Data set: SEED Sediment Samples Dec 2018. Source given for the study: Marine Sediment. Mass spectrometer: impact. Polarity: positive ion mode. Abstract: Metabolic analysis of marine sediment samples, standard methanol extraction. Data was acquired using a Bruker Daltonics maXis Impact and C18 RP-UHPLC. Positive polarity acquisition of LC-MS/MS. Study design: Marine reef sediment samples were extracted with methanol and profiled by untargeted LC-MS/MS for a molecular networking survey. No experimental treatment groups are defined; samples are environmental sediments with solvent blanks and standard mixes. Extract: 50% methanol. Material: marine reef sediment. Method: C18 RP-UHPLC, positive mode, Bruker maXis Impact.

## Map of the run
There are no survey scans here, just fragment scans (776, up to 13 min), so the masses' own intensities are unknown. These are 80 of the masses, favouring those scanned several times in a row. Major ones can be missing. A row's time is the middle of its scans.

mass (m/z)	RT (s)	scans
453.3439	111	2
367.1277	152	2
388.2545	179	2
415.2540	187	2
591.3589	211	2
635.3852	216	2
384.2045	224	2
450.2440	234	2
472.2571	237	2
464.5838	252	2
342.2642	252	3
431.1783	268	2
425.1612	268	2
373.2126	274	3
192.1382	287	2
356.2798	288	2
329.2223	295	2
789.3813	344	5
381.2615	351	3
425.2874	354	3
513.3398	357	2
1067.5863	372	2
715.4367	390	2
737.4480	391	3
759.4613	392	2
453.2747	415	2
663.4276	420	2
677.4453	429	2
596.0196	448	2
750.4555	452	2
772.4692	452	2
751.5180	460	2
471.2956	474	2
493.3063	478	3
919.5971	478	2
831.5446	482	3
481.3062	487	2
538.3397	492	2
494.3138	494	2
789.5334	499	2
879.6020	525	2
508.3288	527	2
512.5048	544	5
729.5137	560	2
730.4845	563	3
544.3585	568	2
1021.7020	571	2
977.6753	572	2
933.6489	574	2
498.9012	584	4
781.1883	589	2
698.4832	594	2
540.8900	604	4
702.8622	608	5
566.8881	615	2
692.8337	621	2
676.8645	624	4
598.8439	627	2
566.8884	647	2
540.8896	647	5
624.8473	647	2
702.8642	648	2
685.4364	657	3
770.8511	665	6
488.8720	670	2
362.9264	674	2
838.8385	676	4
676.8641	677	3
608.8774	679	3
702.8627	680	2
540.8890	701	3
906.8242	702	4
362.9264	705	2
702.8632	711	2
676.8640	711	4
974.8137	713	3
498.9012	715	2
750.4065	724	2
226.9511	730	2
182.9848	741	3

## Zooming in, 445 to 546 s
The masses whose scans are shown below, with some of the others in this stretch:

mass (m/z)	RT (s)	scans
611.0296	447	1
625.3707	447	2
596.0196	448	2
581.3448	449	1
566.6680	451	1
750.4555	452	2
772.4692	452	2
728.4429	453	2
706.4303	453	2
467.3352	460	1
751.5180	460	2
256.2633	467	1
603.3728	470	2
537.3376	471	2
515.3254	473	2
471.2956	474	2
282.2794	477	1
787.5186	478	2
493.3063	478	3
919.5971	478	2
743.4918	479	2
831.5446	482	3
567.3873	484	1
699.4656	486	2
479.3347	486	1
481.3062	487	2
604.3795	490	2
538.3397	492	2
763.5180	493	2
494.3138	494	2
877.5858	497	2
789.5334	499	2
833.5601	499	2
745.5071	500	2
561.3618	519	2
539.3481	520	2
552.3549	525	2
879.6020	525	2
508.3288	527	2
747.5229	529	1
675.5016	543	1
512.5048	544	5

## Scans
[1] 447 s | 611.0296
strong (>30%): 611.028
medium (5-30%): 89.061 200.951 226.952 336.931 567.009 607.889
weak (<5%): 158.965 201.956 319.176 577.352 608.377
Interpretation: Likely inorganic or metal-containing ion.

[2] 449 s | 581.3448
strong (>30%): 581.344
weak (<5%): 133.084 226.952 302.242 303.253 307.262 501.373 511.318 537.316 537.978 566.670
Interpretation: Tentative composition C33H50NaO7+. A better scan would help confirm this.

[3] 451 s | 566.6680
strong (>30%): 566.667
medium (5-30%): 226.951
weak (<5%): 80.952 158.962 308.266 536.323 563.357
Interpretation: Likely inorganic or metal-containing ion. A better scan would help confirm this.

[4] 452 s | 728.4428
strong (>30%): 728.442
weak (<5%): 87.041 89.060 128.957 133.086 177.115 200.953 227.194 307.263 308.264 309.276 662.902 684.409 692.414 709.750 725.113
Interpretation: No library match. No confident formula. By mass alone: 133.086 C6H13O3+, 89.060 C4H9O2+. Commonly read as 133.086 (polyethylene glycol unit), 89.060 (polyethylene glycol unit), though other structures fit.

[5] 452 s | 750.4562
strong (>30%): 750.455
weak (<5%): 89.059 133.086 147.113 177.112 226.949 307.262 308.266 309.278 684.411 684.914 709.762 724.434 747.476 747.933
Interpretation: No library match. No confident formula. By mass alone: 133.086 C6H13O3+, 89.059 C4H9O2+. Commonly read as 133.086 (polyethylene glycol unit), 89.059 (polyethylene glycol unit), though other structures fit.

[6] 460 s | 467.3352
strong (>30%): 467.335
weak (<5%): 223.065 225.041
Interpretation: Likely siloxane background ion. A better scan would help confirm this.

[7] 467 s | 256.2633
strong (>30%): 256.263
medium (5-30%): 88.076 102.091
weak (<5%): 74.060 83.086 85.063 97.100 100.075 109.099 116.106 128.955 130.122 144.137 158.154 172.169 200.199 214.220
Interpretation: [M+H]+ of C16H33NO; probably Palmitamide, CCCCCCCCCCCCCCCC(N)=O or a near isomer. Likely class: Fatty Acyls.
Peak assignments:
- 74.060: C3H8NO+
- 83.086: C6H11+
- 88.076: C4H10NO+
- 102.091: C5H12NO+
- 130.122: C7H16NO+
- 158.154: C9H20NO+ (loss of C7H14)
- 172.169: C10H22NO+ (loss of C6H12)
- 256.263: precursor

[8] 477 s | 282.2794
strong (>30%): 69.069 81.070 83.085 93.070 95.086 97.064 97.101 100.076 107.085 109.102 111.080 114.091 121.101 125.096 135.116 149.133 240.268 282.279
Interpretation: Tentatively the lipid FA 18:1 amide (C18H35NO, [M+H]+).
Peak assignments:
- 69.069: C5H9+
- 81.070: C6H9+
- 83.085: C6H11+
- 93.070: C7H9+
- 95.086: C7H11+
- 97.064: C6H9O+
- 97.101: C7H13+
- 100.076: C5H10NO+
- 107.085: C8H11+
- 109.102: C8H13+
- 111.080: C7H11O+
- 114.091: C6H12NO+
- 121.101: C9H13+
- 125.096: C8H13O+
- 135.116: C10H15+
- 149.133: C11H17+
- 240.268: C16H34N+ (loss of C2H2O)
- 282.279: precursor

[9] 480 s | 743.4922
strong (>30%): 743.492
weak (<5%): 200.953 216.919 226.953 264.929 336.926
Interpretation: The ion is C38H72NaO12+. This ion alone may not settle the call.

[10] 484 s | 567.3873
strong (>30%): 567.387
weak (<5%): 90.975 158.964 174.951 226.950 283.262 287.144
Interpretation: Tentative composition C30H56NaO8+.

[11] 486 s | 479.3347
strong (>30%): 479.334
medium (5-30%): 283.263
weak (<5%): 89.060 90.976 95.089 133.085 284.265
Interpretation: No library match. Candidate ion formulas, none certain: C26H48NaO6+ 0.12. By mass alone: 133.085 C6H13O3+, 89.060 C4H9O2+.

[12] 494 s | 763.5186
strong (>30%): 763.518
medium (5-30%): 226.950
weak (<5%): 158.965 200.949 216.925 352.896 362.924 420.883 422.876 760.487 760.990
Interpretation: Tentative composition C38H76NaO13+. A better scan would help confirm this.

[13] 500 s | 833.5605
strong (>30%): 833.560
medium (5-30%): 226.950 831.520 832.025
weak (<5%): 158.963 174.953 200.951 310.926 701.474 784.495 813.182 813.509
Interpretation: Tentative composition C42H82NaO14+. This ion alone may not settle the call.

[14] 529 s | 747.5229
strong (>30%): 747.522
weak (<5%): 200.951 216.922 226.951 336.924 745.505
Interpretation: Tentative composition C38H76NaO12+. A better scan would help confirm this.

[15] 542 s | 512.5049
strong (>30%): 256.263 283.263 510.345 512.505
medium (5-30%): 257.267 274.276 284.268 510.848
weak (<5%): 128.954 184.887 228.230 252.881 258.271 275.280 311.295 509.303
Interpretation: The ion is C32H66NO3+. A better scan would help confirm this.
Peak assignments:
- 256.263: C16H34NO+
- 283.263: C18H35O2+
- 512.505: precursor

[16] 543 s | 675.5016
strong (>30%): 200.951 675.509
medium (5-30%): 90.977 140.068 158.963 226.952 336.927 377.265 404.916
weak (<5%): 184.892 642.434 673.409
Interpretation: Likely inorganic or metal-containing ion.

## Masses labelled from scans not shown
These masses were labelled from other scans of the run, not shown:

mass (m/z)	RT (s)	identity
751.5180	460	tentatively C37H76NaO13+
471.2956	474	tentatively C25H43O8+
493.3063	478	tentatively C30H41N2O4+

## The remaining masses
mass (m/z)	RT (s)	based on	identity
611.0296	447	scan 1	probably an inorganic or metal-containing ion
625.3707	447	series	likely a PEG-type polymer or detergent, one of a series 44.026 Da apart in neutral mass
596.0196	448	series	likely a PEG-type polymer or detergent, one of a series 44.026 Da apart in neutral mass
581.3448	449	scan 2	tentatively C33H50NaO7+, in a PEG-type series, so probably a contaminant
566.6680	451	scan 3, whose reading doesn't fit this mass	likely a PEG-type polymer or detergent, one of a series 44.026 Da apart in neutral mass
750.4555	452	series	likely a PEG-type polymer or detergent, one of a series 44.026 Da apart in neutral mass
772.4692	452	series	likely a PEG-type polymer or detergent, one of a series 44.026 Da apart in neutral mass
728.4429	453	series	likely a PEG-type polymer or detergent, one of a series 44.026 Da apart in neutral mass
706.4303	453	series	likely a PEG-type polymer or detergent, one of a series 44.026 Da apart in neutral mass
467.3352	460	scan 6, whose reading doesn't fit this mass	likely a PEG-type polymer or detergent, one of a series 44.026 Da apart in neutral mass
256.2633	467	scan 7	likely Palmitamide or an isomer, C16H33NO [M+H]+, usually a lab contaminant
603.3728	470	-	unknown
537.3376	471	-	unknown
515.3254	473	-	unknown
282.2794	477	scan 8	tentatively FA 18:1 amide, C18H35NO [M+H]+, usually a lab contaminant
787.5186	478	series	likely a PEG-type polymer or detergent, one of a series 44.026 Da apart in neutral mass
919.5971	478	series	likely a PEG-type polymer or detergent, one of a series 44.026 Da apart in neutral mass
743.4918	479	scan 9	probably C38H72NaO12+, in a PEG-type series, so probably a contaminant
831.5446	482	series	likely a PEG-type polymer or detergent, one of a series 44.026 Da apart in neutral mass
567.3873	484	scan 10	tentatively C30H56NaO8+
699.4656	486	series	likely a PEG-type polymer or detergent, one of a series 44.026 Da apart in neutral mass
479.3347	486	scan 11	unknown
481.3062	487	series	likely a PEG-type polymer or detergent, one of a series 44.026 Da apart in neutral mass
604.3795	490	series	likely a PEG-type polymer or detergent, one of a series 44.026 Da apart in neutral mass
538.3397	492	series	likely a PEG-type polymer or detergent, one of a series 44.026 Da apart in neutral mass
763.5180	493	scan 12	tentatively C38H76NaO13+, in a PEG-type series, so probably a contaminant
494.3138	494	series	likely a PEG-type polymer or detergent, one of a series 44.026 Da apart in neutral mass
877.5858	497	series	likely a PEG-type polymer or detergent, one of a series 44.026 Da apart in neutral mass
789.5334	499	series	likely a PEG-type polymer or detergent, one of a series 44.026 Da apart in neutral mass
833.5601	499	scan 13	tentatively C42H82NaO14+, in a PEG-type series, so probably a contaminant
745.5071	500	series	likely a PEG-type polymer or detergent, one of a series 44.026 Da apart in neutral mass
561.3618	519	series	likely a PEG-type polymer or detergent, one of a series 44.026 Da apart in neutral mass
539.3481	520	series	likely a PEG-type polymer or detergent, one of a series 44.026 Da apart in neutral mass
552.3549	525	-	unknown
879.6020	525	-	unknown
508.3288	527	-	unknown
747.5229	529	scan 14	tentatively C38H76NaO12+
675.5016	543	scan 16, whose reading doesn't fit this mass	unknown
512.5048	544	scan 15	probably C32H66NO3+